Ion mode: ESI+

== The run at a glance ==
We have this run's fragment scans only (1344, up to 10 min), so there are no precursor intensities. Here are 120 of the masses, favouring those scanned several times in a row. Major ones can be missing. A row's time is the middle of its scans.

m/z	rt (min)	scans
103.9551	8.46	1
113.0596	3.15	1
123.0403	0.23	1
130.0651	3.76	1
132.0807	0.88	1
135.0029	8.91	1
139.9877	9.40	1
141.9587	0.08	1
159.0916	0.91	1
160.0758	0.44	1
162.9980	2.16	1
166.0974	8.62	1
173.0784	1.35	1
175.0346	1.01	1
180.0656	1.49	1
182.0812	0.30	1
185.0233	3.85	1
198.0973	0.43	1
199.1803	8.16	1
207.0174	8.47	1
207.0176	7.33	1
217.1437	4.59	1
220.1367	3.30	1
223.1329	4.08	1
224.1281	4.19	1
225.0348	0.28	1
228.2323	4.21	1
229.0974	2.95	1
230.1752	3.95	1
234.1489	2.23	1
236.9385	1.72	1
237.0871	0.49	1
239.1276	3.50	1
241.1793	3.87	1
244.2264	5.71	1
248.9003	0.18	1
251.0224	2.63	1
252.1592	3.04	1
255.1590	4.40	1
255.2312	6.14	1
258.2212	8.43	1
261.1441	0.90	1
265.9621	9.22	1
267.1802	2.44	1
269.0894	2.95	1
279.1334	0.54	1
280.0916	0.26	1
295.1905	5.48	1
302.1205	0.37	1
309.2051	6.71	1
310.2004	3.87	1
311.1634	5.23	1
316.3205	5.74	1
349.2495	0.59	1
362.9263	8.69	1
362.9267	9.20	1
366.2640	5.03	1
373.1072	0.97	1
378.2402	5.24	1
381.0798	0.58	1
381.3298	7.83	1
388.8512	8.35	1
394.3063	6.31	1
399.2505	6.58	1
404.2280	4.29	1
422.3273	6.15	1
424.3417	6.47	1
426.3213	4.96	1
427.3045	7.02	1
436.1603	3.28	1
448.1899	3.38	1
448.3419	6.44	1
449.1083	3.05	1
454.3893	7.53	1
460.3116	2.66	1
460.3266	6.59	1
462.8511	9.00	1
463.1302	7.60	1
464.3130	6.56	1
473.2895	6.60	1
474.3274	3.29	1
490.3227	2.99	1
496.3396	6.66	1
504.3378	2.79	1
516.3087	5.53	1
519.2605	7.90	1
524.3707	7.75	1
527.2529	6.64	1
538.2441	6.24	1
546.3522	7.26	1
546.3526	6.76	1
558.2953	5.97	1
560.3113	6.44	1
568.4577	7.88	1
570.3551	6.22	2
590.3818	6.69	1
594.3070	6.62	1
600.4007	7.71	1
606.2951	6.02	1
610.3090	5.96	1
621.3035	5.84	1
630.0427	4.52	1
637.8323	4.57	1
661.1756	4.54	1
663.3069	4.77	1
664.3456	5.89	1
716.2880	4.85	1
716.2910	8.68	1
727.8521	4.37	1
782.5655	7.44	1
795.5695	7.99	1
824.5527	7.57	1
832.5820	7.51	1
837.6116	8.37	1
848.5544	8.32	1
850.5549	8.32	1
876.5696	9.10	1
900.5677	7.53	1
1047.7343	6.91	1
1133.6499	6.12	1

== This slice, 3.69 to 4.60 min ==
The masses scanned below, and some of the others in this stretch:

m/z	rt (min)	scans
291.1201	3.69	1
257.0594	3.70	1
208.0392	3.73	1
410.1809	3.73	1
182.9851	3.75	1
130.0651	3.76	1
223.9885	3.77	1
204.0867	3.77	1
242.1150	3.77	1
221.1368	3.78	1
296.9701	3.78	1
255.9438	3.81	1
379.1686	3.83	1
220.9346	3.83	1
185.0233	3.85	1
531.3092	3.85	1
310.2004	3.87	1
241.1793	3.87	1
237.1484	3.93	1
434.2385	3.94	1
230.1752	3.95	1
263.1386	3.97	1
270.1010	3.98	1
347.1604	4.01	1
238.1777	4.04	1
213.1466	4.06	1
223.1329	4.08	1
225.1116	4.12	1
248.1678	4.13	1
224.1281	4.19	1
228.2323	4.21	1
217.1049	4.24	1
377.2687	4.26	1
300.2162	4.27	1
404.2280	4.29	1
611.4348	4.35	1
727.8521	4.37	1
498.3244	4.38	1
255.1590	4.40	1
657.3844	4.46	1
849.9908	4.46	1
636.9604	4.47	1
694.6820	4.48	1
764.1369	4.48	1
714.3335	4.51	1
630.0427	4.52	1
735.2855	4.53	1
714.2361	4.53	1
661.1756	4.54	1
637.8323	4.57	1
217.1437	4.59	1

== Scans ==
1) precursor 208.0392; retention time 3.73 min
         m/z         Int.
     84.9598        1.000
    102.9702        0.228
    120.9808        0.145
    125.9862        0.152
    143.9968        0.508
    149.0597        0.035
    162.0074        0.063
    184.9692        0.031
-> Likely calcium adduct ion: CaC7H10N3O2+.

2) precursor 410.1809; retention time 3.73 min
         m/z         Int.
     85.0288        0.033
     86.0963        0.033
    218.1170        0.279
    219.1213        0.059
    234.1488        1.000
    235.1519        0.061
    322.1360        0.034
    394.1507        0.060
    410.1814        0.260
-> Ion C20H28NO8+, likely [M+H]+ of C20H27NO8; structure open.
Peaks: 218.1170 C13H16NO2+; 234.1488 C14H20NO2+; 394.1507 C19H24NO8+ loss of CH4; 410.1814 C20H28NO8+ precursor

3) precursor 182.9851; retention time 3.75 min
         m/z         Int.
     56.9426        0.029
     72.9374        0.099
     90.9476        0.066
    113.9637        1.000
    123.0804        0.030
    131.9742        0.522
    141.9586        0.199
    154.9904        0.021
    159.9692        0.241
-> Reads as inorganic or metal-containing ion.

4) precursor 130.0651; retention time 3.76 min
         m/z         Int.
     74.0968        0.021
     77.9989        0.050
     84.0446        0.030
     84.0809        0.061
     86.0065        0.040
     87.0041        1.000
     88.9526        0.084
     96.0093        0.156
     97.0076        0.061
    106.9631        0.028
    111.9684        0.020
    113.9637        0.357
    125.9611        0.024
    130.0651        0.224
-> Ion formula probably C9H8N+. May be an in-source fragment. Some main peaks are unassigned, so the spectrum may be mixed.

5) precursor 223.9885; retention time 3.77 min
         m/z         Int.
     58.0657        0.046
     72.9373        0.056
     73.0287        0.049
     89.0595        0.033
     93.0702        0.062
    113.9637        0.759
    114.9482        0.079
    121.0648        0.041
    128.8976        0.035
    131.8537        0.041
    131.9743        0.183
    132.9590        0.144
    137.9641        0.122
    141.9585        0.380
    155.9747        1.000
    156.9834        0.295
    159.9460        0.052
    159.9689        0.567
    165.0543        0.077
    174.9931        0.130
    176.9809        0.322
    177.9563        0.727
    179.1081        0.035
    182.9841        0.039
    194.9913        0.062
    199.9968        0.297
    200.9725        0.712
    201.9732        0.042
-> Reads as inorganic or metal-containing ion.

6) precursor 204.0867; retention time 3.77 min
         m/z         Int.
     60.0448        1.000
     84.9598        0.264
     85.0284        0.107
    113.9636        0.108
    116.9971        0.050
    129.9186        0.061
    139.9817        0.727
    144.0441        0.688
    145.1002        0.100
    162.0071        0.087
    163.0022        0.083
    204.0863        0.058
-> Ion formula probably C8H14NO5+. This spectrum alone may not be enough to confirm it. Some main peaks are unassigned, so the spectrum may be mixed.

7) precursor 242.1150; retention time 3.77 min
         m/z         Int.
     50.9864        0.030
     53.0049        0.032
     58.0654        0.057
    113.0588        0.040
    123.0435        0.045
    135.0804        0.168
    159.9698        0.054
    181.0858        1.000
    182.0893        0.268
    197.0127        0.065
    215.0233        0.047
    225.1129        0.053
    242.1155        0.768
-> Ion formula probably C13H17NNaO2+. Another ion of the same compound would help confirm this.
Peaks: 58.0654 C3H8N+; 113.0588 C6H9O2+; 123.0435 C7H7O2+; 135.0804 C9H11O+; 181.0858 C11H12NNa+•; 242.1155 C13H17NNaO2+ precursor

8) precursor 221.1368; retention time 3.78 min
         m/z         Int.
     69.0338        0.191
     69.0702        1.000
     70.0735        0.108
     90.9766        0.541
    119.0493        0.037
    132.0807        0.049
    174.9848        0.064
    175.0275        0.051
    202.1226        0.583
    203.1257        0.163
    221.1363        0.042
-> Ion C13H18NO2+, likely [M+H]+ of C13H17NO2; structure open. What was isolated is the M+1 isotope of that ion.

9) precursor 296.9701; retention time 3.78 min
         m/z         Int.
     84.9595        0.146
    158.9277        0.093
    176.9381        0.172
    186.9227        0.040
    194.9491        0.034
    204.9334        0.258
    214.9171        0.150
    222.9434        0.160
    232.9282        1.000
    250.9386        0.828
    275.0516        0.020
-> Reads as inorganic or metal-containing ion.

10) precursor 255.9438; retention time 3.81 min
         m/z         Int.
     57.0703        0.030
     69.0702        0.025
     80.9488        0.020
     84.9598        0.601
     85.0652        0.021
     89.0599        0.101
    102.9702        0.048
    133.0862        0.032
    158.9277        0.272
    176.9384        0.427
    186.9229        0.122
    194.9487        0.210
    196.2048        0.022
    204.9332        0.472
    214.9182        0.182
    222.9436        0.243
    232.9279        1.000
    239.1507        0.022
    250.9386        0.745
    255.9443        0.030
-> Reads as inorganic or metal-containing ion.

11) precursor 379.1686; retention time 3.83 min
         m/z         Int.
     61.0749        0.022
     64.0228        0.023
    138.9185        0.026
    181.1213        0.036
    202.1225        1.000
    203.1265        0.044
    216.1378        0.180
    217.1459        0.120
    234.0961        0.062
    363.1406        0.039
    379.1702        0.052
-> Ion formula probably C19H27N2O4S+. A better scan would help confirm this.
Peaks: 202.1225 C13H16NO+; 216.1378 C14H18NO+; 217.1459 C14H19NO+•; 379.1702 C19H27N2O4S+ precursor
Candidates for C19H28N2O5S [M+H-H2O]+, with the chance of each: 11% CC(C)(CO)C(O)C(=O)NCCC(=O)NCCSC(=O)Cc1ccccc1 (in silico); 89% none of these

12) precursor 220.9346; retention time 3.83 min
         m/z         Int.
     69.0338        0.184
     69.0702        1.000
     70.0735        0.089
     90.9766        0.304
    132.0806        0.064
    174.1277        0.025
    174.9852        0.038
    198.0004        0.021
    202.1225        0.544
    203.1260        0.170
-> No formula scored well. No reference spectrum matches.

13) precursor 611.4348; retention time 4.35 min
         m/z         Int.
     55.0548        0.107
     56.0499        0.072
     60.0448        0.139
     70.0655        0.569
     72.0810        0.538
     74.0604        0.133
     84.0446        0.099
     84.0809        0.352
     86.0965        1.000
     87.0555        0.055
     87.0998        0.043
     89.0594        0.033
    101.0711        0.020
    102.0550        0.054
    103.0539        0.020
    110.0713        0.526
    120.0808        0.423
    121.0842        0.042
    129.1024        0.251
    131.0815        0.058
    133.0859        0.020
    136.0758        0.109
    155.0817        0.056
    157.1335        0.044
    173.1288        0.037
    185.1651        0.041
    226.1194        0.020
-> Low-mass fragments fit 155.0817 C7H11N2O2+, 136.0758 C8H10NO+, 131.0815 C5H11N2O2+, 129.1024 C6H13N2O+, 120.0808 C8H10N+, 110.0713 C5H8N3+, 102.0550 C4H8NO2+, 87.0555 C3H7N2O+, 86.0965 C5H12N+, 84.0809 C5H10N+, 84.0446 C4H6NO+, 74.0604 C3H8NO+, 72.0810 C4H10N+, 70.0655 C4H8N+, 60.0448 C2H6NO+, 56.0499 C3H6N+, 55.0548 C4H7+. No formula scored well. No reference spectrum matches.

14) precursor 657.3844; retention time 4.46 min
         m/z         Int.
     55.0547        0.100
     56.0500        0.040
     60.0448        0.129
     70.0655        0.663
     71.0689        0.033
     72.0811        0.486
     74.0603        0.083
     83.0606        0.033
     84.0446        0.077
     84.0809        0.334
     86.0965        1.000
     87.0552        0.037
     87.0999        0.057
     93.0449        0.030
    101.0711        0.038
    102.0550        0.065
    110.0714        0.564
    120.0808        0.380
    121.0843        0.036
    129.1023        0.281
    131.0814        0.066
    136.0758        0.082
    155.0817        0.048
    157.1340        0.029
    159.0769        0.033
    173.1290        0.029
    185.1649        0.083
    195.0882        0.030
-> Low-mass fragments fit 136.0758 C8H10NO+, 131.0814 C5H11N2O2+, 129.1023 C6H13N2O+, 120.0808 C8H10N+, 110.0714 C5H8N3+, 102.0550 C4H8NO2+, 86.0965 C5H12N+, 84.0809 C5H10N+, 84.0446 C4H6NO+, 74.0603 C3H8NO+, 72.0811 C4H10N+, 70.0655 C4H8N+, 60.0448 C2H6NO+, 55.0547 C4H7+. No formula scored well. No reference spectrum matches.

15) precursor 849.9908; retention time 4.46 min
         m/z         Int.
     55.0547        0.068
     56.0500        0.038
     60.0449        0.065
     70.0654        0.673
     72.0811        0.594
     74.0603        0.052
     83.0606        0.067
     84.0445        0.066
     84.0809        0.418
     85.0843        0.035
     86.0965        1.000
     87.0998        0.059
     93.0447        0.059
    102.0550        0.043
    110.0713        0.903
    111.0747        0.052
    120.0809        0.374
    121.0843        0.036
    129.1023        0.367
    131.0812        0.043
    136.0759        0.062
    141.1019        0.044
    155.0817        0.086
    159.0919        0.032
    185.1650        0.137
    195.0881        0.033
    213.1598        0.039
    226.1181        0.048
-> Low-mass fragments fit 155.0817 C7H11N2O2+, 136.0759 C8H10NO+, 129.1023 C6H13N2O+, 120.0809 C8H10N+, 110.0713 C5H8N3+, 93.0447 C5H5N2+, 86.0965 C5H12N+, 84.0809 C5H10N+, 84.0445 C4H6NO+, 83.0606 C4H7N2+, 74.0603 C3H8NO+, 72.0811 C4H10N+, 70.0654 C4H8N+, 60.0449 C2H6NO+, 55.0547 C4H7+. No formula scored well. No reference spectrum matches.

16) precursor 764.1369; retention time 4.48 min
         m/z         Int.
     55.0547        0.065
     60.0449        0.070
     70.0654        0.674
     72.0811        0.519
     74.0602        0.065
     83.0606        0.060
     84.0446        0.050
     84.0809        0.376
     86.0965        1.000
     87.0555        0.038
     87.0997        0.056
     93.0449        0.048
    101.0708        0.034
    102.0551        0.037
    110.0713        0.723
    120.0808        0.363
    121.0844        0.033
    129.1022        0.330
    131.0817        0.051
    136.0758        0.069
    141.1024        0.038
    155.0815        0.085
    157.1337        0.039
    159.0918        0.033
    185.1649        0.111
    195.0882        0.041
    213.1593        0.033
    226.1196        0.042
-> Low-mass fragments fit 155.0815 C7H11N2O2+, 136.0758 C8H10NO+, 131.0817 C5H11N2O2+, 129.1022 C6H13N2O+, 120.0808 C8H10N+, 110.0713 C5H8N3+, 86.0965 C5H12N+, 84.0809 C5H10N+, 84.0446 C4H6NO+, 83.0606 C4H7N2+, 74.0602 C3H8NO+, 72.0811 C4H10N+, 70.0654 C4H8N+, 60.0449 C2H6NO+, 55.0547 C4H7+. No formula scored well. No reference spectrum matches.

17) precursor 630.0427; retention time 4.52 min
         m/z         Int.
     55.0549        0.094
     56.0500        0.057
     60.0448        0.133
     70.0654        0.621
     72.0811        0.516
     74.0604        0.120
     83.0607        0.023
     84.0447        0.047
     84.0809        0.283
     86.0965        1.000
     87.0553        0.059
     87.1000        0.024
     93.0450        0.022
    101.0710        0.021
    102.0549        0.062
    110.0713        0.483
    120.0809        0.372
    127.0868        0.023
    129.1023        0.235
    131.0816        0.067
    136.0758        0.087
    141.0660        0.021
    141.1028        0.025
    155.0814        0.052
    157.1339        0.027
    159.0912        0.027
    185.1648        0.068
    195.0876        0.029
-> Low-mass fragments fit 155.0814 C7H11N2O2+, 136.0758 C8H10NO+, 131.0816 C5H11N2O2+, 129.1023 C6H13N2O+, 120.0809 C8H10N+, 110.0713 C5H8N3+, 102.0549 C4H8NO2+, 87.0553 C3H7N2O+, 86.0965 C5H12N+, 84.0809 C5H10N+, 74.0604 C3H8NO+, 72.0811 C4H10N+, 70.0654 C4H8N+, 60.0448 C2H6NO+, 56.0500 C3H6N+, 55.0549 C4H7+. No formula scored well. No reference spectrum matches.

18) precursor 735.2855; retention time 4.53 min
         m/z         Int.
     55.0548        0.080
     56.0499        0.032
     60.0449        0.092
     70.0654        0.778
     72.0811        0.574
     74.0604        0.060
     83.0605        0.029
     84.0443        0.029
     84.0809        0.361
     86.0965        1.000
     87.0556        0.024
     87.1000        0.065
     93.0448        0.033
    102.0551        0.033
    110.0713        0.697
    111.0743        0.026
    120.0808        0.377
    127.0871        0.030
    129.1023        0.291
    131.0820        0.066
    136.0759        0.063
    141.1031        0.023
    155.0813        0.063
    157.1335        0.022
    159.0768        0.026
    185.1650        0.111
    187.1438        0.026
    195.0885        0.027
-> Low-mass fragments fit 155.0813 C7H11N2O2+, 136.0759 C8H10NO+, 131.0820 C5H11N2O2+, 129.1023 C6H13N2O+, 120.0808 C8H10N+, 110.0713 C5H8N3+, 86.0965 C5H12N+, 84.0809 C5H10N+, 74.0604 C3H8NO+, 72.0811 C4H10N+, 70.0654 C4H8N+, 60.0449 C2H6NO+, 55.0548 C4H7+. No formula scored well. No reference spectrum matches.

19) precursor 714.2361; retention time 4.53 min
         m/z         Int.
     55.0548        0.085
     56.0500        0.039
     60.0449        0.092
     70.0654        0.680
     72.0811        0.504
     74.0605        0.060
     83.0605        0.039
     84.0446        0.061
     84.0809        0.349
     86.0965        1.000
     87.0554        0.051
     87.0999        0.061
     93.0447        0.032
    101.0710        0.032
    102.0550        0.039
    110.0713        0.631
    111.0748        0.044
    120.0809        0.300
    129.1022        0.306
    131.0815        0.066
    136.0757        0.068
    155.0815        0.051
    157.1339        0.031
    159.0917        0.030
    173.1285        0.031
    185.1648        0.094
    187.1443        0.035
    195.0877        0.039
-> Low-mass fragments fit 155.0815 C7H11N2O2+, 136.0757 C8H10NO+, 131.0815 C5H11N2O2+, 129.1022 C6H13N2O+, 120.0809 C8H10N+, 110.0713 C5H8N3+, 87.0554 C3H7N2O+, 86.0965 C5H12N+, 84.0809 C5H10N+, 84.0446 C4H6NO+, 74.0605 C3H8NO+, 72.0811 C4H10N+, 70.0654 C4H8N+, 60.0449 C2H6NO+, 55.0548 C4H7+. Ranked ion formulas (unconfirmed): C30H40N3O17+ 0.22. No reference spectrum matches.

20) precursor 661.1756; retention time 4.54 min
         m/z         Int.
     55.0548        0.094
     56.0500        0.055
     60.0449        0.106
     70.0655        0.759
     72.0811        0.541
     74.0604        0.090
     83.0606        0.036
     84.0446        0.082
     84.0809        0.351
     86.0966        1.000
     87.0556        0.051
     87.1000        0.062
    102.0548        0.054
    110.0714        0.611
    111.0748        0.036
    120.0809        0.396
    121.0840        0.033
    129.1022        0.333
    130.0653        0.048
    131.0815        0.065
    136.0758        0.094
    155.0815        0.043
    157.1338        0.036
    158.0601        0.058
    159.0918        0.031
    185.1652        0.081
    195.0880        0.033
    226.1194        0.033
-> Low-mass fragments fit 136.0758 C8H10NO+, 131.0815 C5H11N2O2+, 129.1022 C6H13N2O+, 120.0809 C8H10N+, 110.0714 C5H8N3+, 102.0548 C4H8NO2+, 87.0556 C3H7N2O+, 86.0966 C5H12N+, 84.0809 C5H10N+, 84.0446 C4H6NO+, 74.0604 C3H8NO+, 72.0811 C4H10N+, 70.0655 C4H8N+, 60.0449 C2H6NO+, 56.0500 C3H6N+, 55.0548 C4H7+. No formula scored well. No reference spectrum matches.

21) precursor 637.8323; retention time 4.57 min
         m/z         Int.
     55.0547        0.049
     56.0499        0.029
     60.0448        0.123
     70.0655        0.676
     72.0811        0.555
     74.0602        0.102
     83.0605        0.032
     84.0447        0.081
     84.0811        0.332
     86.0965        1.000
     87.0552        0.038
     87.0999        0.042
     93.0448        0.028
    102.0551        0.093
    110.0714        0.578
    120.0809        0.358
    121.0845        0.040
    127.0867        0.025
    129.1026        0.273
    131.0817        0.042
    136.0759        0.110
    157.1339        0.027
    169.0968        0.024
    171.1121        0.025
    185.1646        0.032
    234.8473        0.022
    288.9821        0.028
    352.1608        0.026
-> Low-mass fragments fit 136.0759 C8H10NO+, 129.1026 C6H13N2O+, 120.0809 C8H10N+, 110.0714 C5H8N3+, 102.0551 C4H8NO2+, 86.0965 C5H12N+, 84.0811 C5H10N+, 84.0447 C4H6NO+, 74.0602 C3H8NO+, 72.0811 C4H10N+, 70.0655 C4H8N+, 60.0448 C2H6NO+. No formula scored well. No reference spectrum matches.

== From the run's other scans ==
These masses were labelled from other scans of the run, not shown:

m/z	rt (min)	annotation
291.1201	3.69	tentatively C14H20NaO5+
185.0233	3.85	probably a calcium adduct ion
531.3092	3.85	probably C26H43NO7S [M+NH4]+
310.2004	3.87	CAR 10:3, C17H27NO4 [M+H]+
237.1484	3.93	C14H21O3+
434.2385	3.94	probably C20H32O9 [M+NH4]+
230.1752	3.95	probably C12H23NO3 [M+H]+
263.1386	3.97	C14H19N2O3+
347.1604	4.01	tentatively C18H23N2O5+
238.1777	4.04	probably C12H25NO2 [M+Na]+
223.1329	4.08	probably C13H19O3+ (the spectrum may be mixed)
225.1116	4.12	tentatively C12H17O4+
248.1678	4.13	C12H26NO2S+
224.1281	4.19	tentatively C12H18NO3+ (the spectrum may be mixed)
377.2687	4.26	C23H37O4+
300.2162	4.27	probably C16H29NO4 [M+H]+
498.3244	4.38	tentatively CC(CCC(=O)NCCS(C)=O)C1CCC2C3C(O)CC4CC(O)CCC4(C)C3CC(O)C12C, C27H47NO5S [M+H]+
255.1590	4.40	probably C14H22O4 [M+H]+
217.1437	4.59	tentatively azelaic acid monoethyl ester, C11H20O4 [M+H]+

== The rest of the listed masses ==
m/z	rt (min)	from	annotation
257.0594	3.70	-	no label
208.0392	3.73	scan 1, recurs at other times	probably a calcium adduct ion (perhaps background, or a peak's tail)
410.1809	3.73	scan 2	probably C20H27NO8 [M+H]+
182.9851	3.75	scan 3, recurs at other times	probably an inorganic or metal-containing ion (perhaps background, or a peak's tail)
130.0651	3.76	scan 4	tentatively C9H8N+ (the spectrum may be mixed)
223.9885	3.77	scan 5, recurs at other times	probably an inorganic or metal-containing ion (perhaps background, or a peak's tail)
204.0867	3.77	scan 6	tentatively C8H14NO5+ (the spectrum may be mixed)
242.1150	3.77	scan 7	tentatively C13H17NNaO2+
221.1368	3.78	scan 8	perhaps an isotope peak of C13H18NO2+
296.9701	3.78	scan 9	probably an inorganic or metal-containing ion
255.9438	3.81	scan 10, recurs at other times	probably an inorganic or metal-containing ion (perhaps background, or a peak's tail)
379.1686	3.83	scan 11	tentatively C19H27N2O4S+
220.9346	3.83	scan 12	no label
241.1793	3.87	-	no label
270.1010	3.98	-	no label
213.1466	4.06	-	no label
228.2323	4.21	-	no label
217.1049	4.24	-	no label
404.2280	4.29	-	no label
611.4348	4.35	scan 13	no label
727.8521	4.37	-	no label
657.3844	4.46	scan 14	no label
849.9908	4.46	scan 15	no label
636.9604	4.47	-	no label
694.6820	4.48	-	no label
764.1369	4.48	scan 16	no label
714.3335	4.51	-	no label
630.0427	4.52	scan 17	no label
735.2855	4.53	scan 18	no label
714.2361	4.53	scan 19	no label
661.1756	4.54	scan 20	no label
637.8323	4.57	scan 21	no label